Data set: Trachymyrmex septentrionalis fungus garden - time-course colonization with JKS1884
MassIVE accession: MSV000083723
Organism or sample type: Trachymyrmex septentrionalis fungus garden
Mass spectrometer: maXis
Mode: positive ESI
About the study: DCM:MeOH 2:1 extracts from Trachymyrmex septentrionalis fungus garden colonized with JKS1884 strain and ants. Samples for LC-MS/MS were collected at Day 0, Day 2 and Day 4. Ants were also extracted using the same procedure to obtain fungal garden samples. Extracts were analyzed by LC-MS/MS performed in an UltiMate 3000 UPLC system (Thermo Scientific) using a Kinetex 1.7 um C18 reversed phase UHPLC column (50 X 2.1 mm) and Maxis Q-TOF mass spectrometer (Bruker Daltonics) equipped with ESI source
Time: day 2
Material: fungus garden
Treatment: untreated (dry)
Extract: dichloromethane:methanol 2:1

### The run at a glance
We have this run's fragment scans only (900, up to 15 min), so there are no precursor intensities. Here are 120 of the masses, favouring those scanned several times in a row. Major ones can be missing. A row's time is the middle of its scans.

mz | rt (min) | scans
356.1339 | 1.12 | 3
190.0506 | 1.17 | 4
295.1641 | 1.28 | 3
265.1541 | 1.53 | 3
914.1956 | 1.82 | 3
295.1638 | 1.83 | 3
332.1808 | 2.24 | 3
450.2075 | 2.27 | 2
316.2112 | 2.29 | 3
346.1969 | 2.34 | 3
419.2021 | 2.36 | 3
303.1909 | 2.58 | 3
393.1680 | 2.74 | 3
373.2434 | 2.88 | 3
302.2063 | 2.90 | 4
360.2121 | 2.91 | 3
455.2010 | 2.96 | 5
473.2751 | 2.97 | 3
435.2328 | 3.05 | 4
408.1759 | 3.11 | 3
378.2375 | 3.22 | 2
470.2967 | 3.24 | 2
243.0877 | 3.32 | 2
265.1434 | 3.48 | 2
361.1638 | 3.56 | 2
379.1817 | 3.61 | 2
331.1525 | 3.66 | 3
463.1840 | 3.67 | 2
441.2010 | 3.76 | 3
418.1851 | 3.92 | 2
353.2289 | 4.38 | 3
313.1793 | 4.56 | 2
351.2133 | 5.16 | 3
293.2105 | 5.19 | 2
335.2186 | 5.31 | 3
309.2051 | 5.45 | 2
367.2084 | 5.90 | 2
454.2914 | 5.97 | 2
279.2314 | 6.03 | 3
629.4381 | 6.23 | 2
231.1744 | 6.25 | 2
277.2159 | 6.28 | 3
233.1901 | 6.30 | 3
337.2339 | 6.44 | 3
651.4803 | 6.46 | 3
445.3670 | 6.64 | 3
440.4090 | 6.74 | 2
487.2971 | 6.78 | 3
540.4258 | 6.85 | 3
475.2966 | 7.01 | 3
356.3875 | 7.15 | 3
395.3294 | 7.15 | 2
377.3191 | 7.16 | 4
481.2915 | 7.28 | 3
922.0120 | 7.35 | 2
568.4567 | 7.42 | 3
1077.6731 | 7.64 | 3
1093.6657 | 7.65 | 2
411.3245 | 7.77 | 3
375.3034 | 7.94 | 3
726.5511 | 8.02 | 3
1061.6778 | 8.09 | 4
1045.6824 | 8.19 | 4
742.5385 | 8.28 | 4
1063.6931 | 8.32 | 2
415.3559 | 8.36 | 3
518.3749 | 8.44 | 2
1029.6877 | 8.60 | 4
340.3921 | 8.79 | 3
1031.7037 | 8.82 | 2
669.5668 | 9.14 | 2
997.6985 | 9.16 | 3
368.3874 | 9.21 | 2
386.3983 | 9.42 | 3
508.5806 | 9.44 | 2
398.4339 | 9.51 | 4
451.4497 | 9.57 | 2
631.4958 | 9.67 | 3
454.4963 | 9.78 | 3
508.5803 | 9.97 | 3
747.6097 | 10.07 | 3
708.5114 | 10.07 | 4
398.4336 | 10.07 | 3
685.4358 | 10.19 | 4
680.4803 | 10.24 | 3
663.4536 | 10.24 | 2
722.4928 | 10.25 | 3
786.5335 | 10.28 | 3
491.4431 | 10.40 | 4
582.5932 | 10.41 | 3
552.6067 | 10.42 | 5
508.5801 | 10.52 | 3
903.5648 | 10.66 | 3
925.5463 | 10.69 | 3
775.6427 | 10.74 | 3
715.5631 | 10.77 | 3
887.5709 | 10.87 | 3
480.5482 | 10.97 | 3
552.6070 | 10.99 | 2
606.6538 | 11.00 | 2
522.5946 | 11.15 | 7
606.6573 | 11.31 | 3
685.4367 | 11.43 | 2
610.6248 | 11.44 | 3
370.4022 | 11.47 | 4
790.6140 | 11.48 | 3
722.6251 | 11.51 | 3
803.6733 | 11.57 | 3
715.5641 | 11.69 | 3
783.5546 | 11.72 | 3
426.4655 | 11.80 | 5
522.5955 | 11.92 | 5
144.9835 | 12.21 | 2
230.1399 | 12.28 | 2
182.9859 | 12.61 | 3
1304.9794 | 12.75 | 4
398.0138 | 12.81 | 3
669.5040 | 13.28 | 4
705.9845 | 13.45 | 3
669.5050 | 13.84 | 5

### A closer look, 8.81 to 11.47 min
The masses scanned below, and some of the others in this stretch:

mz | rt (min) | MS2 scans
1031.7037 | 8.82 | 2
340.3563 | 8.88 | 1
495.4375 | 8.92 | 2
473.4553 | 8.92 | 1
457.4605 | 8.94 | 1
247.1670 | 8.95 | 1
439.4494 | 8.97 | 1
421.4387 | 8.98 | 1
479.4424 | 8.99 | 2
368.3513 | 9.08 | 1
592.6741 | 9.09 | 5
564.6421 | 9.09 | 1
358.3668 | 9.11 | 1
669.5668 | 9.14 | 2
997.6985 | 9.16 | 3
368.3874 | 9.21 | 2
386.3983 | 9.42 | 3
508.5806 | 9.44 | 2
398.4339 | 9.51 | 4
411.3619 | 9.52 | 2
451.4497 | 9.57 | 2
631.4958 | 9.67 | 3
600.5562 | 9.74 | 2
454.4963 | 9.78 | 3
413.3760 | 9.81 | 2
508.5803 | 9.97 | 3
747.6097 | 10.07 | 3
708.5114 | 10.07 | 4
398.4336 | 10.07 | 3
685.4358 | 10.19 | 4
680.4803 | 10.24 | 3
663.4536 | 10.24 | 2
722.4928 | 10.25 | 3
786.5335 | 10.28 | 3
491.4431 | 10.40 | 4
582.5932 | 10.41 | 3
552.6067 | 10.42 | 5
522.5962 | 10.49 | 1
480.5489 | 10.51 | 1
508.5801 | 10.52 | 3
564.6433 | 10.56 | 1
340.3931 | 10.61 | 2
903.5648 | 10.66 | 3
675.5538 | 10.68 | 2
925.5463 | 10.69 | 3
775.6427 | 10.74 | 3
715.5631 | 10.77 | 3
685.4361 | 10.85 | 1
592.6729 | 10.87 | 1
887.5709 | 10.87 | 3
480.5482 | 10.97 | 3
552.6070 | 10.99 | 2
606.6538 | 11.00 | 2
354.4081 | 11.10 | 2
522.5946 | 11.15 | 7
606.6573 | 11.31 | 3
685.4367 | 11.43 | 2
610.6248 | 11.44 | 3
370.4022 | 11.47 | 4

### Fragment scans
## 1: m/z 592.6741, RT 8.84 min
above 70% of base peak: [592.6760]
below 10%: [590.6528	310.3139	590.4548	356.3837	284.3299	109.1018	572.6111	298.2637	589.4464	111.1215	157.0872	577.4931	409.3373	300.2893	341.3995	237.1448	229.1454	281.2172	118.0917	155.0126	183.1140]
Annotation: The ion is C41H86N+. A better scan would help confirm this.

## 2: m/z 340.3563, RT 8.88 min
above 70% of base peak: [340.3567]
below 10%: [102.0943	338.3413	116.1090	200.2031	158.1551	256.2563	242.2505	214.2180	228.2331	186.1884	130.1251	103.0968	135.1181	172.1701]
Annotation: Likely formula C22H45NO ([M+H]+, ion C22H46NO+).

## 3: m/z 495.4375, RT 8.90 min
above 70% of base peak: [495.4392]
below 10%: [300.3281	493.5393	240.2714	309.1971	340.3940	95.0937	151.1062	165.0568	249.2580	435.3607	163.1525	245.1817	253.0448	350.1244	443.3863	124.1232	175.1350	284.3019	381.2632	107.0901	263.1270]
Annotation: Tentative composition C29H60NaO4+. Another ion of the same compound would help confirm this.

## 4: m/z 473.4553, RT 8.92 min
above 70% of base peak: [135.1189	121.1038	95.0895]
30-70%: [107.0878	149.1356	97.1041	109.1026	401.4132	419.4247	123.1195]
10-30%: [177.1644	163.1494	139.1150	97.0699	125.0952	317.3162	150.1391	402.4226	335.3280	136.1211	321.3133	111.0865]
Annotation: Likely formula C29H60O4 ([M+H]+, ion C29H61O4+). Some main peaks are unassigned, so the spectrum may be mixed.

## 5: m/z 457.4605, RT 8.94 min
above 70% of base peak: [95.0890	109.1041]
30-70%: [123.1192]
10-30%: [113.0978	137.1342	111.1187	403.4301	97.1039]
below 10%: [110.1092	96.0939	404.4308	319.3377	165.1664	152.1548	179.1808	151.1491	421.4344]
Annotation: Likely formula C29H60O3 ([M+H]+, ion C29H61O3+). Some main peaks are unassigned, so the spectrum may be mixed.

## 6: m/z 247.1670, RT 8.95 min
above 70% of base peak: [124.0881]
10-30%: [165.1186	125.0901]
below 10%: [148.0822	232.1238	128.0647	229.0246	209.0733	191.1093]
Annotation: The ion is C12H19N6+. A better scan would help confirm this.
Assigned peaks: 124.0881 C6H10N3+

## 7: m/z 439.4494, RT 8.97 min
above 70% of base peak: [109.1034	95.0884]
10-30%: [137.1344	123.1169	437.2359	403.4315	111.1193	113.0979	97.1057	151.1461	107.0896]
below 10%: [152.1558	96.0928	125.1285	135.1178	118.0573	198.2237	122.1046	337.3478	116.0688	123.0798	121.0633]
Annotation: Appears at about the same time as scan 5, and together they fit one molecule, C29H60O3, as [M+H]+ there and [M+H-H2O]+ here. That would make the ion C29H59O2+.

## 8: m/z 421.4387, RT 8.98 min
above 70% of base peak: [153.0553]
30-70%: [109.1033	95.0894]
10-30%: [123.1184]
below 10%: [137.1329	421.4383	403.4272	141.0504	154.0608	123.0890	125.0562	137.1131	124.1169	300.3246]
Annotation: Elutes with scan 5, and together they fit one molecule, C29H60O3, as [M+H]+ there and [M+H-2H2O]+ here. So this ion is probably C29H57O+.

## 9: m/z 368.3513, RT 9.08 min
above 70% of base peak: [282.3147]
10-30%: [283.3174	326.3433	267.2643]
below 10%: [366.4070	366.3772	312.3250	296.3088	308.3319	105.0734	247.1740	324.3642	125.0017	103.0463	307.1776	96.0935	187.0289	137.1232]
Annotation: The ion is C23H46NO2+. A better scan would help confirm this.

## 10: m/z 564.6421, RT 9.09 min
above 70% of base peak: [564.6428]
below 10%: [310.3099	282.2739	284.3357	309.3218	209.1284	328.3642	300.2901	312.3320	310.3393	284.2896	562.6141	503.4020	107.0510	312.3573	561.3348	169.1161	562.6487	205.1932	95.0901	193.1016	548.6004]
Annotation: Tentative composition C39H82N+.

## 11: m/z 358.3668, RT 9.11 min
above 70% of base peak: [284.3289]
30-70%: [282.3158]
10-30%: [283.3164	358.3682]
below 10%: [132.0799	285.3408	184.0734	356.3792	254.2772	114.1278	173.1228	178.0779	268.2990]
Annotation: The ion is C22H48NO2+. A better scan would help confirm this.

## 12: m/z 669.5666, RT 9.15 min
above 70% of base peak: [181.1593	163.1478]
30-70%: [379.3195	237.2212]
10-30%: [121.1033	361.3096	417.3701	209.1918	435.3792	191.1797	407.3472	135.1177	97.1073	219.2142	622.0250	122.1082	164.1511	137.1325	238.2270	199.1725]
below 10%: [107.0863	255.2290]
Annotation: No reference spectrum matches. Formula: undetermined. Fragments with one fitting formula: 137.1325 C10H17+, 135.1177 C10H15+, 107.0863 C8H11+.

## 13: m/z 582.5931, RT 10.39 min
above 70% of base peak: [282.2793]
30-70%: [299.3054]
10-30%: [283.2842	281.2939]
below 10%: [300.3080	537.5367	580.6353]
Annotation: Likely formula C36H72N2O2 ([M+NH4]+, ion C36H76N3O2+).
Assigned peaks: 282.2793 C18H36NO+; 299.3054 C18H39N2O+; 537.5367 C34H69N2O2+ loss of C2H7N
Structure candidates for C36H72N2O2 [M+NH4]+, most likely first: N-[2-(hexadecanoylamino)ethyl]octadecanamide, CCCCCCCCCCCCCCCCCC(=O)NCCNC(=O)CCCCCCCCCCCCCCC, p=0.48; not listed, p=0.52

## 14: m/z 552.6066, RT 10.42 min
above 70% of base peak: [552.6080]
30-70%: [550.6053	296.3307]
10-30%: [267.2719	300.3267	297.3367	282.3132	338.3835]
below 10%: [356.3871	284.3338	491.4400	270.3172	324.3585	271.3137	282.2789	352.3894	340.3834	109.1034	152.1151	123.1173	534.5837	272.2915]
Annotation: Tentative composition C37H78NO+.

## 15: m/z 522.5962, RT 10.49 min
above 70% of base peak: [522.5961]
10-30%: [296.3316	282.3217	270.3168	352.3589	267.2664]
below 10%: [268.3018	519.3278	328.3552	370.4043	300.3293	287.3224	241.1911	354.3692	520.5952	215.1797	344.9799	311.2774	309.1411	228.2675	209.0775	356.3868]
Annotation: Tentative composition C36H76N+.

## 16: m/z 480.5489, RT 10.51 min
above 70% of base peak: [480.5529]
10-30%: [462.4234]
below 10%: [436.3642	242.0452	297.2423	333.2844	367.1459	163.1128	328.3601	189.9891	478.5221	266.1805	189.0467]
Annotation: Tentative composition C33H70N+. A better scan would help confirm this.

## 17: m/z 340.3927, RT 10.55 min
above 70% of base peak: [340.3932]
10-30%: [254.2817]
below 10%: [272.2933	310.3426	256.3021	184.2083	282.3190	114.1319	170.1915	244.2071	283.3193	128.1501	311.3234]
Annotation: The ion is C23H50N+. A better scan would help confirm this.

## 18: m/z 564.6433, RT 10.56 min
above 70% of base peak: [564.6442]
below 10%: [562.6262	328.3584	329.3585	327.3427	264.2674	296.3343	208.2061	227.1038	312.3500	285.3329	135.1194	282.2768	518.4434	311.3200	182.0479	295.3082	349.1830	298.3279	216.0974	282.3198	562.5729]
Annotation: The ion is C39H82N+.

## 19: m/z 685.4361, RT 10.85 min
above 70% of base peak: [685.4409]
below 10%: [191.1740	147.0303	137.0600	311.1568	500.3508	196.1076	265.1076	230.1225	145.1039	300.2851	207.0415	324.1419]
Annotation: Reads as siloxane background ion. A better scan would help confirm this.

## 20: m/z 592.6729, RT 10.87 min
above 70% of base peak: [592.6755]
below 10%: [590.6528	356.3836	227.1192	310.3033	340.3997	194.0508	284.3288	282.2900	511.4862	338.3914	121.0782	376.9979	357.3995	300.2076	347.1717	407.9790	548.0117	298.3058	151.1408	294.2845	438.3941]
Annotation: Tentative composition C41H86N+. A better scan would help confirm this.

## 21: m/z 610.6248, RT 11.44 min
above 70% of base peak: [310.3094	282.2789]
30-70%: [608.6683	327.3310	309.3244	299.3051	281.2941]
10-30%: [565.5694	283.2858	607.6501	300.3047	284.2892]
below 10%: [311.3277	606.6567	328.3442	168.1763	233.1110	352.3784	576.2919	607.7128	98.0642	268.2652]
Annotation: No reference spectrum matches. Formula: undetermined. Precursor loses C2H7N to 565.5694. Fragments with one fitting formula: 168.1763 C11H22N+.

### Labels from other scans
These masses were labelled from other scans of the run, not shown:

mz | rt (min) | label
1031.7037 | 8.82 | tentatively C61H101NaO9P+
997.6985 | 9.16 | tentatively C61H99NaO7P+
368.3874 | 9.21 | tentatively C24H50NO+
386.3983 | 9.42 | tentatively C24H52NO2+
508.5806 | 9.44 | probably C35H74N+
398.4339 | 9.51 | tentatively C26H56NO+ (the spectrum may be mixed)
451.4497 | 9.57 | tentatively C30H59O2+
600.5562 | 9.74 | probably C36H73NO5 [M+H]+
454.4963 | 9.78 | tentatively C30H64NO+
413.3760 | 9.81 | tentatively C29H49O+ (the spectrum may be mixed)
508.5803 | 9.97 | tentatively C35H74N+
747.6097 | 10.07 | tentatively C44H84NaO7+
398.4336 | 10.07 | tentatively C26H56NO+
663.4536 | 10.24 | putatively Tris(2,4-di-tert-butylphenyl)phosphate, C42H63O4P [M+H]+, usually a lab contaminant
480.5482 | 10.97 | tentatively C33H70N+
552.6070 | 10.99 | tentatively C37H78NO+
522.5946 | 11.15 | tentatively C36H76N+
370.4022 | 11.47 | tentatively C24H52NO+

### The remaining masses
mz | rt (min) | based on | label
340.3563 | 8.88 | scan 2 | probably C22H45NO [M+H]+
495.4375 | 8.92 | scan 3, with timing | probably [M+Na]+ of the molecule that gives 473.4553 (C29H60O4)
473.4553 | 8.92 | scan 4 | probably C29H60O4 [M+H]+ (the spectrum may be mixed)
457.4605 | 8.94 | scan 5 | probably C29H60O3 [M+H]+ (the spectrum may be mixed)
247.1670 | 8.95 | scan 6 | probably C12H19N6+
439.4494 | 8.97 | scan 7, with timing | probably [M+H-H2O]+ of the molecule that gives 457.4605 (C29H60O3)
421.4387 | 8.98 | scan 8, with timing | probably [M+H-2H2O]+ of the molecule that gives 457.4605 (C29H60O3)
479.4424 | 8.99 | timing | probably [M+Na]+ of the molecule that gives 457.4605 (C29H60O3)
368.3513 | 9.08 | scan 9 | probably C23H46NO2+
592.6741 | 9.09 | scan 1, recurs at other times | probably C41H86N+ (perhaps background, or a peak's tail)
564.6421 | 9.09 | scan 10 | tentatively C39H82N+
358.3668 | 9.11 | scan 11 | probably C22H48NO2+
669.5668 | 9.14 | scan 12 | unknown
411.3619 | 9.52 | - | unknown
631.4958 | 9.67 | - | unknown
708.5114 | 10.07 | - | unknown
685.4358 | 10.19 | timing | probably [M+Na]+ of the molecule that gives 663.4536 (putatively Tris(2,4-di-tert-butylphenyl)phosphate), usually a lab contaminant
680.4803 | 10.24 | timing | probably [M+NH4]+ of the molecule that gives 663.4536 (putatively Tris(2,4-di-tert-butylphenyl)phosphate), usually a lab contaminant
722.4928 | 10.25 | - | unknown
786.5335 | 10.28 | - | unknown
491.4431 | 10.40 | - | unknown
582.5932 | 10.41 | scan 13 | probably C36H72N2O2 [M+NH4]+
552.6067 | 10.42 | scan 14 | tentatively C37H78NO+
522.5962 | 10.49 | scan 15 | tentatively C36H76N+
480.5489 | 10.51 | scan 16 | tentatively C33H70N+
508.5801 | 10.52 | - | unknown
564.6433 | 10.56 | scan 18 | probably C39H82N+
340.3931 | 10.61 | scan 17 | probably C23H50N+
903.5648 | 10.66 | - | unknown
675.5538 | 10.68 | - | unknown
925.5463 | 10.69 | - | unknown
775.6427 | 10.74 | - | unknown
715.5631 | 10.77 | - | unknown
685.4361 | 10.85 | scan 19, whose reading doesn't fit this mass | unknown
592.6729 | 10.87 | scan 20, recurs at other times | tentatively C41H86N+ (perhaps background, or a peak's tail)
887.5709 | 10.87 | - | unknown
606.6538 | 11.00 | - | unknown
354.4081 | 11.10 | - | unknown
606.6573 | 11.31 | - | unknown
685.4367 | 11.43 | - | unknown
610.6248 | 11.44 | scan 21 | unknown

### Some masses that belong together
- At 8.92 min, 2 masses probably come from one molecule, C29H60O4: 473.4553 [M+H]+ and 495.4375 [M+Na]+.
- At 8.94 min, 4 masses probably come from one molecule, C29H60O3: 457.4605 [M+H]+, 479.4424 [M+Na]+, 439.4494 [M+H-H2O]+ and 421.4387 [M+H-2H2O]+.
- At 10.24 min, 3 masses probably come from one molecule, putatively Tris(2,4-di-tert-butylphenyl)phosphate (C42H63O4P), usually a lab contaminant: 663.4536 [M+H]+, 685.4358 [M+Na]+ and 680.4803 [M+NH4]+.